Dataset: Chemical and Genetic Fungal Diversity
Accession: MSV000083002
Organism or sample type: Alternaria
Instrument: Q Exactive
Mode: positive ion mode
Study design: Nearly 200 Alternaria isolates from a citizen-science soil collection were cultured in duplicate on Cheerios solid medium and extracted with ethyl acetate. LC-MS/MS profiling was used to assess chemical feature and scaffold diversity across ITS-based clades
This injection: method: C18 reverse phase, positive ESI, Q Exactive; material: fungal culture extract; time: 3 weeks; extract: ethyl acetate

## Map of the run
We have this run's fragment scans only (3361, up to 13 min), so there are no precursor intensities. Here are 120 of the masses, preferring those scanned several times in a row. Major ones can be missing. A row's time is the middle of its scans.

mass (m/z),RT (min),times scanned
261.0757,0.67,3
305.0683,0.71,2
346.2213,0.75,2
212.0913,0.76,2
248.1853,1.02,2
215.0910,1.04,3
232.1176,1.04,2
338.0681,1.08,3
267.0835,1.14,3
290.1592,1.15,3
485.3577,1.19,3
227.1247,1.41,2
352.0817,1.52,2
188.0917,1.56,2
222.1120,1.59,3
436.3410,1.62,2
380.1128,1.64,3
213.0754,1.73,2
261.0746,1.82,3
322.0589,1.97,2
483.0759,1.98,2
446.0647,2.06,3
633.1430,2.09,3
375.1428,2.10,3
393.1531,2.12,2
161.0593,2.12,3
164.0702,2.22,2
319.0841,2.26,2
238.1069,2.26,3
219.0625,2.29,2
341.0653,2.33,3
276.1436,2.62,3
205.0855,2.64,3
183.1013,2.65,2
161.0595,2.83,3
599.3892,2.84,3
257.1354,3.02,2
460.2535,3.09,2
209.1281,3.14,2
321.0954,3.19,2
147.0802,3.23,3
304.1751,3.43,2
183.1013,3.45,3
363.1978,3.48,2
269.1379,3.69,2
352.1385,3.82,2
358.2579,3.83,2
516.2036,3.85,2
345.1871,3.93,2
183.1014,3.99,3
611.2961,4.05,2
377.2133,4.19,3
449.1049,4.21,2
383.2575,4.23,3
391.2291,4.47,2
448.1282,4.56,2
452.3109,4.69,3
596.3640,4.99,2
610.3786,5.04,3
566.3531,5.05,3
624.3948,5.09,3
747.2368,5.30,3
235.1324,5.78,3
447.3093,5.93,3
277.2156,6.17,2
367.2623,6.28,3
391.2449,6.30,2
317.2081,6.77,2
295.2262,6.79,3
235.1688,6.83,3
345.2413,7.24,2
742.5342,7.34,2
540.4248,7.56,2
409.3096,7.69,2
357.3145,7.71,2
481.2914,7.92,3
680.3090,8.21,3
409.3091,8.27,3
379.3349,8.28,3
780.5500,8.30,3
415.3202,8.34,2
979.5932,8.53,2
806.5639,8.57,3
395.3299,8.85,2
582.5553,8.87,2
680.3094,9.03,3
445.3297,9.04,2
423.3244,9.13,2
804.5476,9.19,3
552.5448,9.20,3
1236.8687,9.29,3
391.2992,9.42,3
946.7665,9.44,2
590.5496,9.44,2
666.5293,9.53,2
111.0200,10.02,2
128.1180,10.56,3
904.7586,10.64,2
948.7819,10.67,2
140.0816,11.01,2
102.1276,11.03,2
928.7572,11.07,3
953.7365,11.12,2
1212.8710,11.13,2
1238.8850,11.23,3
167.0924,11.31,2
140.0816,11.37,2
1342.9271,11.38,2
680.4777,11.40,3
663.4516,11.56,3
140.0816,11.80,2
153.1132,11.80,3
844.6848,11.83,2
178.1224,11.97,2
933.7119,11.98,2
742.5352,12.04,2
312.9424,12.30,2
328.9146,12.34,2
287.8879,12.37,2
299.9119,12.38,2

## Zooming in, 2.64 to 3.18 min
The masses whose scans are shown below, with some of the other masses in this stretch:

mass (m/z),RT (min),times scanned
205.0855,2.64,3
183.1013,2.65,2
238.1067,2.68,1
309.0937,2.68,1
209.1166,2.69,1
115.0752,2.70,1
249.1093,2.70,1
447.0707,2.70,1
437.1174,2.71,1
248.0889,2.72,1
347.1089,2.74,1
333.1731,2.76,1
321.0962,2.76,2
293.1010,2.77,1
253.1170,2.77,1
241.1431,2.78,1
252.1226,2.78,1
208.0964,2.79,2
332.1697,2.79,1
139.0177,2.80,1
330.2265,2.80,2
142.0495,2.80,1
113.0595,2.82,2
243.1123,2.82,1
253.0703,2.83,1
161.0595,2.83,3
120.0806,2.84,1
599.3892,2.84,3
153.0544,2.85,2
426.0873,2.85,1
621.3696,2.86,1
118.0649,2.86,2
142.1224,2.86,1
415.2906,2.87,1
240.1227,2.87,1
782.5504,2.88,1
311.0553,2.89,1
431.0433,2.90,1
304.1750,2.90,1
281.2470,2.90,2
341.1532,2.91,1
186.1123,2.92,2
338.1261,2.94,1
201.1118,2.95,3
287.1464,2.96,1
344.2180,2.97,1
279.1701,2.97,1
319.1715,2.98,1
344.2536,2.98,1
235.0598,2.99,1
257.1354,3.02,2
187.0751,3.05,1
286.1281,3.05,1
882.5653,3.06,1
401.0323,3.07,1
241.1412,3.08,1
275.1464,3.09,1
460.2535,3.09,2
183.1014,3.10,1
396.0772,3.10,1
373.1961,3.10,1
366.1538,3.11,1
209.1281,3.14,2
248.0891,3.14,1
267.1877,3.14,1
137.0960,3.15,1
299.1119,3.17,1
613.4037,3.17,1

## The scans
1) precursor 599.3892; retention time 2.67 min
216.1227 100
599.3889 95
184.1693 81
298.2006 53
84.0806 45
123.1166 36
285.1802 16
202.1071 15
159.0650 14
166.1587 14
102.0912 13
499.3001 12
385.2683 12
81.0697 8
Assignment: Tentative composition C31H55N2O9+. (p = 0.67).
Peak assignments:
- 81.0697: C6H9+
- 84.0806: C5H10N+
- 102.0912: C5H12NO+
- 123.1166: C9H15+
- 159.0650: C7H11O4+
- 166.1587: C11H20N+
- 184.1693: C11H22NO+
- 202.1071: C9H16NO4+
- 216.1227: C10H18NO4+
- 285.1802: C14H25N2O4+
- 298.2006: C16H28NO4+
- 385.2683: C20H37N2O5+
- 499.3001: C25H43N2O8+ loss of C6H12O
- 599.3889: C31H55N2O9+ (precursor)

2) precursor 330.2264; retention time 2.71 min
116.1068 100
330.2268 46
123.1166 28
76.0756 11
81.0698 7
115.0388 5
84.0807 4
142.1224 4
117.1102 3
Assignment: C17H32NO5+; most likely C17H31NO5 as [M+H]+. No structure assigned. (p = 0.97).
Structure candidates for C17H31NO5 [M+H]+, most likely first:
- COCCN1C(C)(C)CC(OC(=O)CCCC(=O)O)CC1(C)C (in silico) (0.09)
- COCCN1C(C)(C)CC(OC(=O)CCC(=O)OC)CC1(C)C (in silico) (0.06)
- other (0.85)
Peak assignments:
- 76.0756: C3H10NO+
- 81.0698: C6H9+
- 84.0807: C5H10N+
- 115.0388: C5H7O3+
- 116.1068: C6H14NO+
- 123.1166: C9H15+
- 142.1224: C8H16NO+ loss of C9H16O4
- 330.2268: C17H32NO5+ (precursor)

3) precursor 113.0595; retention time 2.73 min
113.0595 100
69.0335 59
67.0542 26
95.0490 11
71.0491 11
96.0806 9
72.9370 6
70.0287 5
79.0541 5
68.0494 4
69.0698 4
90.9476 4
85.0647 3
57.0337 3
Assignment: Composition C6H9O2+; not identified further. (p = 1.00).
Structure candidates for C6H10O3 [M+H-H2O]+, most likely first:
- (Hydroxyethyl)methacrylate, C=C(C)C(=O)OCCO (0.14)
- other (0.86)
Peak assignments:
- 57.0337: C3H5O+ loss of C3H4O
- 67.0542: C5H7+ loss of CH2O2
- 69.0335: C4H5O+ loss of C2H4O
- 69.0698: C5H9+ loss of CO2
- 71.0491: C4H7O+ loss of C2H2O
- 85.0647: C5H9O+ loss of CO
- 95.0490: C6H7O+ loss of H2O
- 113.0595: C6H9O2+ (precursor)

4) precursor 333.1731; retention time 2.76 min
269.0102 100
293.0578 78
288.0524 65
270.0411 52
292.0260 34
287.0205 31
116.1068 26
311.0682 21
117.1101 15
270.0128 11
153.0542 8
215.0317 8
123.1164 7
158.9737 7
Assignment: Fragments with one fitting formula: 123.1164 C9H15+, 116.1068 C6H14NO+.

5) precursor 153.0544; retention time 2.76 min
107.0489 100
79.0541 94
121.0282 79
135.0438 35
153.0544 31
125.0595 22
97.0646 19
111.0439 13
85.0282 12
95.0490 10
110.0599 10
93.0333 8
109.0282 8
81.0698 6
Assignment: Composition C8H9O3+; not identified further. Possibly formed in the source. (p = 1.00).
Peak assignments:
- 79.0541: C6H7+ loss of C2H2O3
- 81.0698: C6H9+ loss of C2O3
- 85.0282: C4H5O2+ loss of C4H4O
- 93.0333: C6H5O+ loss of C2H4O2
- 95.0490: C6H7O+ loss of C2H2O2
- 97.0646: C6H9O+ loss of C2O2
- 107.0489: C7H7O+ loss of CH2O2
- 109.0282: C6H5O2+ loss of C2H4O
- 111.0439: C6H7O2+ loss of C2H2O
- 121.0282: C7H5O2+ loss of CH4O
- 125.0595: C7H9O2+ loss of CO
- 135.0438: C8H7O2+ loss of H2O
- 153.0544: C8H9O3+ (precursor)

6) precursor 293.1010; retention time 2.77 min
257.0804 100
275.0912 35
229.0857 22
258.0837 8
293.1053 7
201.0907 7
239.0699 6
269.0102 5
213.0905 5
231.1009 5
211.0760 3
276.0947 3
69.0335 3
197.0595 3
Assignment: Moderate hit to Altenuene, COc1cc(O)c2c(c1)C1=CC(O)C(O)CC1(C)OC2=O; C15H16O6 as [M+H]+. The formula is firmer than the structure.
Peak assignments:
- 69.0335: C4H5O+
- 213.0905: C14H13O2+ loss of CH4O4
- 229.0857: C14H13O3+ loss of CH2O2 + H2O
- 231.1009: C14H15O3+ loss of CH2O3
- 239.0699: C15H11O3+ loss of 3 H2O
- 257.0804: C15H13O4+ loss of 2 H2O
- 275.0912: C15H15O5+ loss of H2O

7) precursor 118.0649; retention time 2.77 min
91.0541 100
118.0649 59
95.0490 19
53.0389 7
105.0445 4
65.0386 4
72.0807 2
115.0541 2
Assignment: Composition C8H8N+; not identified further. (p = 1.00).
Peak assignments:
- 53.0389: C4H5+ loss of C4H3N
- 91.0541: C7H7+ loss of HCN

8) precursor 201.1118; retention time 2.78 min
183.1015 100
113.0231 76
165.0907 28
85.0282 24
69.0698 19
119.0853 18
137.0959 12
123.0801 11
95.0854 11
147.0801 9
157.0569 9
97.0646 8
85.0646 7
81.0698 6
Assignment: Composition C10H17O4+; not identified further. (p = 1.00).
Peak assignments:
- 69.0698: C5H9+ loss of C5H8O4
- 81.0698: C6H9+ loss of C4H8O4
- 85.0282: C4H5O2+ loss of C6H12O2
- 85.0646: C5H9O+ loss of C5H8O3
- 95.0854: C7H11+ loss of C3H6O4
- 97.0646: C6H9O+ loss of C4H8O3
- 113.0231: C5H5O3+ loss of C5H12O
- 119.0853: C9H11+
- 123.0801: C8H11O+ loss of C2H6O3
- 137.0959: C9H13O+ loss of CH2O2 + H2O
- 147.0801: C10H11O+ loss of 3 H2O
- 165.0907: C10H13O2+ loss of 2 H2O
- 183.1015: C10H15O3+ loss of H2O

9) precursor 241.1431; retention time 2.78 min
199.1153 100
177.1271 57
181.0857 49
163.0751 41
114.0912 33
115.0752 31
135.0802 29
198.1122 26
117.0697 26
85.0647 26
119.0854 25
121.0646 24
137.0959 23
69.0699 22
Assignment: C13H21O4+; most likely C13H20O4 as [M+H]+. No structure assigned. (p = 0.90).
Peak assignments:
- 69.0699: C5H9+ loss of C8H12O4
- 85.0647: C5H9O+ loss of C8H12O3
- 115.0752: C6H11O2+ loss of C7H10O2
- 117.0697: C9H9+
- 119.0854: C9H11+ loss of C4H10O4
- 121.0646: C8H9O+ loss of C5H12O3
- 135.0802: C9H11O+ loss of C4H10O3
- 137.0959: C9H13O+ loss of C4H8O3
- 163.0751: C10H11O2+
- 177.1271: C12H17O+ loss of CH2O2 + H2O
- 181.0857: C10H13O3+ loss of C3H8O

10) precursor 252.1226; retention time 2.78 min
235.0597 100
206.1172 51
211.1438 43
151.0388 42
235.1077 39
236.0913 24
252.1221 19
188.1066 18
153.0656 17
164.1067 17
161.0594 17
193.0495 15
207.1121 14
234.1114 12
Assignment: C13H18NO4+; most likely C13H17NO4 as [M+H]+. No structure assigned.

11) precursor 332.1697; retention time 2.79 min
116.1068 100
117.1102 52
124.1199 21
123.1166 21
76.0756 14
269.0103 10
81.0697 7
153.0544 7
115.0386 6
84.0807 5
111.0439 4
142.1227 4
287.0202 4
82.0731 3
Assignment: Fragments with one fitting formula: 153.0544 C8H9O3+, 123.1166 C9H15+, 116.1068 C6H14NO+, 115.0386 C5H7O3+, 84.0807 C5H10N+, 81.0697 C6H9+, 76.0756 C3H10NO+.

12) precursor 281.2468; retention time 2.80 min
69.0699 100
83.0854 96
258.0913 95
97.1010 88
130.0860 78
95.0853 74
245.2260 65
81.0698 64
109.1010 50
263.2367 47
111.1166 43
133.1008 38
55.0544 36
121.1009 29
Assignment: Losses from the precursor: H2O to 263.2367, 2 H2O to 245.2260. Fragments with one fitting formula: 121.1009 C9H13+, 111.1166 C8H15+, 109.1010 C8H13+, 97.1010 C7H13+, 95.0853 C7H11+, 83.0854 C6H11+, 81.0698 C6H9+, 69.0699 C5H9+, 55.0544 C4H7+.

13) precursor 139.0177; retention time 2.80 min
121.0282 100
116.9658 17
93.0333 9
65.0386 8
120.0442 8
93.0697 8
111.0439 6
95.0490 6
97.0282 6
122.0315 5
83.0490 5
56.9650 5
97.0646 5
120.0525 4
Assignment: Fragments with one fitting formula: 65.0386 C5H5+.

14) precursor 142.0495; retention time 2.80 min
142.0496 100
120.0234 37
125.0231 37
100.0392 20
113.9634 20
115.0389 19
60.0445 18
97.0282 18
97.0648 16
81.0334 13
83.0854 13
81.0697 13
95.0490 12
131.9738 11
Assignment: Tentative composition C6H8NO3+. A better scan would help confirm this.

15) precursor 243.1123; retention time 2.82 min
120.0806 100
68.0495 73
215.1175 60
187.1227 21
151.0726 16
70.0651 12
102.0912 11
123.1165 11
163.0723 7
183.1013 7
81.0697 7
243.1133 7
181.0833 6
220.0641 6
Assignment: C14H15N2O2+; most likely C14H14N2O2 as [M+H]+. No structure assigned. (p = 0.89). Likely class: Carboxylic acids and derivatives.
Peak assignments:
- 68.0495: C4H6N+ loss of C10H9NO2
- 70.0651: C4H8N+ loss of C10H7NO2
- 81.0697: C6H9+ loss of C8H6N2O2
- 120.0806: C8H10N+ loss of C6H5NO2
- 187.1227: C12H15N2+ loss of C2O2
- 215.1175: C13H15N2O+ loss of CO
- 243.1133: C14H15N2O2+ (precursor)

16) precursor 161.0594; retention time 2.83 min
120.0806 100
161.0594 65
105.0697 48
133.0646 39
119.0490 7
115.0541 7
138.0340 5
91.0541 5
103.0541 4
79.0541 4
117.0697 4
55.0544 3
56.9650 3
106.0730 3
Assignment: Losses from the precursor: CO to 133.0646. Fragments with one fitting formula: 115.0541 C9H7+, 105.0697 C8H9+.

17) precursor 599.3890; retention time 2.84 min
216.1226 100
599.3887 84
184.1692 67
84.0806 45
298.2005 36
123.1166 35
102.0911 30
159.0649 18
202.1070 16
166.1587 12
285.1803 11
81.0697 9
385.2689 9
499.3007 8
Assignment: Tentative composition C31H55N2O9+. (p = 0.67).
Peak assignments:
- 81.0697: C6H9+
- 84.0806: C5H10N+
- 102.0911: C5H12NO+
- 123.1166: C9H15+
- 159.0649: C7H11O4+
- 166.1587: C11H20N+
- 184.1692: C11H22NO+
- 202.1070: C9H16NO4+
- 216.1226: C10H18NO4+
- 285.1803: C14H25N2O4+
- 298.2005: C16H28NO4+
- 385.2689: C20H37N2O5+
- 499.3007: C25H43N2O8+ loss of C6H12O
- 599.3887: C31H55N2O9+ (precursor)

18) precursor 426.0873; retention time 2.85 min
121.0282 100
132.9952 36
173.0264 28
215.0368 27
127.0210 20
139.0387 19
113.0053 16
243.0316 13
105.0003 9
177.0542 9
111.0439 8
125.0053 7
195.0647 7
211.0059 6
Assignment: C15H24NO9S2+; most likely C15H20O9S2 as [M+NH4]+. No structure assigned. (p = 0.81).
Peak assignments:
- 105.0003: C3H5O2S+
- 111.0439: C6H7O2+
- 113.0053: C5H5OS+
- 121.0282: C7H5O2+
- 125.0053: C6H5OS+
- 127.0210: C6H7OS+
- 132.9952: C4H5O3S+
- 139.0387: C7H7O3+
- 173.0264: C7H9O3S+
- 177.0542: C10H9O3+
- 195.0647: C10H11O4+
- 211.0059: C9H7O4S+
- 215.0368: C9H11O4S+
- 243.0316: C10H11O5S+ loss of C5H13NO4S

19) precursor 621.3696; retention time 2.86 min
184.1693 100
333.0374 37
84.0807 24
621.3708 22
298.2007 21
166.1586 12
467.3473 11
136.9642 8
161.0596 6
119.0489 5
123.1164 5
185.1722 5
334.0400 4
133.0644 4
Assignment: Fragments with one fitting formula: 166.1586 C11H20N+, 84.0807 C5H10N+. Often a marker: 84.0807 (lysine or pipecolate immonium); isomers are possible.

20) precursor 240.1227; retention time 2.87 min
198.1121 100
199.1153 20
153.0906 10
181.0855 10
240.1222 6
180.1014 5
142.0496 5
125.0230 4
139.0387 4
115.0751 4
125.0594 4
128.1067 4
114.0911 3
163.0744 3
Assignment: C12H18NO4+; most likely C12H17NO4 as [M+H]+. No structure assigned. (p = 0.96).
Peak assignments:
- 125.0230: C6H5O3+ loss of C6H13NO
- 139.0387: C7H7O3+ loss of C5H11NO
- 142.0496: C6H8NO3+ loss of C6H10O
- 153.0906: C9H13O2+ loss of C3H5NO2
- 180.1014: C10H14NO2+ loss of C2H4O2
- 181.0855: C10H13O3+ loss of C2H5NO
- 198.1121: C10H16NO3+ loss of C2H2O
- 240.1222: C12H18NO4+ (precursor)

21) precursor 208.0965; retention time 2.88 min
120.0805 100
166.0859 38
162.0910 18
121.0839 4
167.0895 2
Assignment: Level 2: N-acetylphenylalanine | C11H13NO3 | [M+H]+ | CC(=O)NC(Cc1ccccc1)C(=O)O.
Peak assignments:
- 120.0805: C8H10N+ phenylalanine immonium
- 162.0910: C10H12NO+ loss of CH2O2
- 166.0859: C9H12NO2+ loss of C2H2O

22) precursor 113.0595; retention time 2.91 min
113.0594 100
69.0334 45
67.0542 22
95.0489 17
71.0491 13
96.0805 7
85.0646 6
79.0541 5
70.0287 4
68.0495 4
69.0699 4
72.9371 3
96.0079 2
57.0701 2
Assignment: Composition C6H9O2+; not identified further. Possibly formed in the source. (p = 1.00).
Peak assignments:
- 57.0701: C4H9+ loss of C2O2
- 67.0542: C5H7+ loss of CH2O2
- 69.0334: C4H5O+ loss of C2H4O
- 69.0699: C5H9+ loss of CO2
- 71.0491: C4H7O+ loss of C2H2O
- 85.0646: C5H9O+ loss of CO
- 95.0489: C6H7O+ loss of H2O
- 113.0594: C6H9O2+ (precursor)

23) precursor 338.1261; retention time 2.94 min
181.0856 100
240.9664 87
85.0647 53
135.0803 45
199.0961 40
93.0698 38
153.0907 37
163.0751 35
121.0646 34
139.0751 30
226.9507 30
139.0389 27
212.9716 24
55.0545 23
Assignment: C13H24NO7S+; most likely C13H20O7S as [M+NH4]+. No structure assigned. (p = 0.97).
Peak assignments:
- 55.0545: C4H7+
- 85.0647: C5H9O+
- 93.0698: C7H9+
- 121.0646: C8H9O+
- 135.0803: C9H11O+
- 139.0389: C7H7O3+
- 139.0751: C8H11O2+ loss of C5H13NO5S
- 153.0907: C9H13O2+ loss of C4H11NO5S
- 163.0751: C10H11O2+
- 181.0856: C10H13O3+
- 199.0961: C10H15O4+ loss of C3H9NO3S

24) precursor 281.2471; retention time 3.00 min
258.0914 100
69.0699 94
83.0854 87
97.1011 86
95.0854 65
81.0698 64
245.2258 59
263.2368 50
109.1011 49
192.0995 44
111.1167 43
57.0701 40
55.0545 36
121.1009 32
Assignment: Losses from the precursor: H2O to 263.2368, 2 H2O to 245.2258. Fragments with one fitting formula: 121.1009 C9H13+, 111.1167 C8H15+, 109.1011 C8H13+, 97.1011 C7H13+, 95.0854 C7H11+, 83.0854 C6H11+, 81.0698 C6H9+, 69.0699 C5H9+, 57.0701 C4H9+, 55.0545 C4H7+.

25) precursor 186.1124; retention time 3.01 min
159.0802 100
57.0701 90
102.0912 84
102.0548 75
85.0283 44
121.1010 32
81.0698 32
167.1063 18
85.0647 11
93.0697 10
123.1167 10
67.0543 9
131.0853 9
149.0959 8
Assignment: C9H16NO3+; most likely C9H15NO3 as [M+H]+. No structure assigned. (p = 0.81).
Structure candidates for C9H15NO3 [M+H]+, most likely first:
- CC(=O)CC(=O)NC(=O)CC(C)C (in silico) (0.07)
- 2-methyl-N-(3-oxobutanoyl)butanamide, CCC(C)C(=O)NC(=O)CC(C)=O (0.06)
- N-(3-oxobutanoyl)pentanamide, CCCCC(=O)NC(=O)CC(C)=O (0.04)
- other (0.83)
Peak assignments:
- 57.0701: C4H9+ loss of C5H7NO3
- 67.0543: C5H7+ loss of C4H9NO3
- 81.0698: C6H9+ loss of C3H7NO3
- 85.0283: C4H5O2+ loss of C5H11NO
- 85.0647: C5H9O+ loss of C4H7NO2
- 93.0697: C7H9+ loss of C2H7NO3
- 102.0548: C4H8NO2+ loss of C5H8O
- 102.0912: C5H12NO+ loss of C4H4O2

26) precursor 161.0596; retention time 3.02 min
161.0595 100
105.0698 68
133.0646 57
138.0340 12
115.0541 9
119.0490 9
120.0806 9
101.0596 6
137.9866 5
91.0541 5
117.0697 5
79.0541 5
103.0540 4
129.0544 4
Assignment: Losses from the precursor: CO to 133.0646, C2H2O to 119.0490, CH2O2 to 115.0541. Formula candidates: C10H9O2+, score 0.93. If C10H9O2+: fragments: 133.0646 C9H9O+, 119.0490 C8H7O+, 117.0697 C9H9+, 115.0541 C9H7+, 105.0698 C8H9+, 103.0540 C8H7+, 91.0541 C7H7+, 79.0541 C6H7+.

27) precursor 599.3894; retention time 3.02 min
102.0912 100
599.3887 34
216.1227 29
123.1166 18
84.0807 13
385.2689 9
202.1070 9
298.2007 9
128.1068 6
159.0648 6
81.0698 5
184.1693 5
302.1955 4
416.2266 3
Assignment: Fragments with one fitting formula: 159.0648 C7H11O4+, 128.1068 C7H14NO+, 123.1166 C9H15+, 102.0912 C5H12NO+, 84.0807 C5H10N+. Formula candidates: C31H55N2O9+, score 0.45.

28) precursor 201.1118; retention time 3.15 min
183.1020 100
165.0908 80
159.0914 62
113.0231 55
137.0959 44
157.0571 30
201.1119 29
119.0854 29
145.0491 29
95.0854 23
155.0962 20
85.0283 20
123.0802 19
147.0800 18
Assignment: Losses from the precursor: H2O to 183.1020, 2 H2O to 165.0908, C4H8 to 145.0491, CH2O2 + H2O to 137.0959. Fragments with one fitting formula: 159.0914 C10H11N2+, 145.0491 C6H9O4+, 137.0959 C9H13O+, 123.0802 C8H11O+, 113.0231 C5H5O3+, 95.0854 C7H11+, 85.0283 C4H5O2+. Often a marker: 159.0914 (tryptophan immonium); isomers are possible.

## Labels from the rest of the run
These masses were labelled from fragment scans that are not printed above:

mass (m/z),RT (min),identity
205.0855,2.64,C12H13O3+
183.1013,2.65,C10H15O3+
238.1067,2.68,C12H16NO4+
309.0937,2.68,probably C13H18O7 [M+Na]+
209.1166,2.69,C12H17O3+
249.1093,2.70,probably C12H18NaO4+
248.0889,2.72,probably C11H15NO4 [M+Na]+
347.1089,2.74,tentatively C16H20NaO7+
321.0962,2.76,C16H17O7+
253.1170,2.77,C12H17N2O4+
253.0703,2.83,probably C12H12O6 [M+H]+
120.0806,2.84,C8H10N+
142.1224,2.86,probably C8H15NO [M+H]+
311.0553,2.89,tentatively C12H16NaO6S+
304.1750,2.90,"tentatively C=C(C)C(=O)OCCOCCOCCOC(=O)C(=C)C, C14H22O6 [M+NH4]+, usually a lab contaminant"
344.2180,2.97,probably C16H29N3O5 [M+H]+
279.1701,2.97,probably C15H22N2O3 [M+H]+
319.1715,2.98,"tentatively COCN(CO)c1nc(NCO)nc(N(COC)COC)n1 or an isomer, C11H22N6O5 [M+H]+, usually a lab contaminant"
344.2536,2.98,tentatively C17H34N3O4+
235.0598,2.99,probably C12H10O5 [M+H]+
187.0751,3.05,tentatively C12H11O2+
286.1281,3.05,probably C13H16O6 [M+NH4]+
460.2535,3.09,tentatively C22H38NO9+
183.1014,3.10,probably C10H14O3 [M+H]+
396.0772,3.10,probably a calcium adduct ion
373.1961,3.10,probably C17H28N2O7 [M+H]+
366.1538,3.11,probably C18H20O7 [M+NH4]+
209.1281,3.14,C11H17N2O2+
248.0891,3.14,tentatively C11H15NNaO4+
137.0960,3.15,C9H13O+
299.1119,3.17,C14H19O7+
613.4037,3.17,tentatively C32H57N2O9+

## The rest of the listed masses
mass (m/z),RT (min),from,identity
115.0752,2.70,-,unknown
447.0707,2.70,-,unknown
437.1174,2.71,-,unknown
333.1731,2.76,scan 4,unknown
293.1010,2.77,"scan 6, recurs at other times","tentatively Altenuene or an isomer, C15H16O6 [M+H]+ (perhaps background, or a peak's tail)"
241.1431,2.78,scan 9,probably C13H20O4 [M+H]+
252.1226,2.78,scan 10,probably C13H17NO4 [M+H]+
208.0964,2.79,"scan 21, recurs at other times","putatively N-acetylphenylalanine, C11H13NO3 [M+H]+ (perhaps background, or a peak's tail)"
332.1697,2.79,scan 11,unknown
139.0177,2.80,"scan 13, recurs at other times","unknown (perhaps background, or a peak's tail)"
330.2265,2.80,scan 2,probably C17H31NO5 [M+H]+
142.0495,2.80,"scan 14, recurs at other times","tentatively C6H8NO3+ (perhaps background, or a peak's tail)"
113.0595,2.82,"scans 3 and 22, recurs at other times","C6H9O2+ (perhaps background, or a peak's tail)"
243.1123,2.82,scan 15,probably C14H14N2O2 [M+H]+
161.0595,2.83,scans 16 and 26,unknown
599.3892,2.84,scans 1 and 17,tentatively C31H55N2O9+
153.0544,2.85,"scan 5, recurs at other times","C8H9O3+ (perhaps background, or a peak's tail)"
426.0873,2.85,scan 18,probably C15H20O9S2 [M+NH4]+
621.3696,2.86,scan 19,unknown
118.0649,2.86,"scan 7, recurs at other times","C8H8N+ (perhaps background, or a peak's tail)"
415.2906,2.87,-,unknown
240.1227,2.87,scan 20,probably C12H17NO4 [M+H]+
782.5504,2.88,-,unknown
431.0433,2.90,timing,probably [M+Na]+ of the molecule that gives 426.0873 (C15H20O9S2)
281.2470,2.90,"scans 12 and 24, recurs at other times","unknown (perhaps background, or a peak's tail)"
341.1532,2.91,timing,"probably [M+Na]+ of the molecule that gives 319.1715 (tentatively COCN(CO)c1nc(NCO)nc(N(COC)COC)n1 or an isomer), usually a lab contaminant"
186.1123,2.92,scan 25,probably C9H15NO3 [M+H]+
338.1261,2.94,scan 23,probably C13H20O7S [M+NH4]+
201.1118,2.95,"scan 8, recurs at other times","C10H17O4+ (perhaps background, or a peak's tail)"
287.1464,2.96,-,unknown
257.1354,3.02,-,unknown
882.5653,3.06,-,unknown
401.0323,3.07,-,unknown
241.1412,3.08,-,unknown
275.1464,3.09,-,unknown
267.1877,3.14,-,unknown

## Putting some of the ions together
- At 2.85 min, 2 masses probably come from one molecule, C15H20O9S2: 426.0873 [M+NH4]+ and 431.0433 [M+Na]+.
- At 2.98 min, 2 masses probably come from one molecule, tentatively COCN(CO)c1nc(NCO)nc(N(COC)COC)n1 or an isomer (C11H22N6O5), usually a lab contaminant: 319.1715 [M+H]+ and 341.1532 [M+Na]+.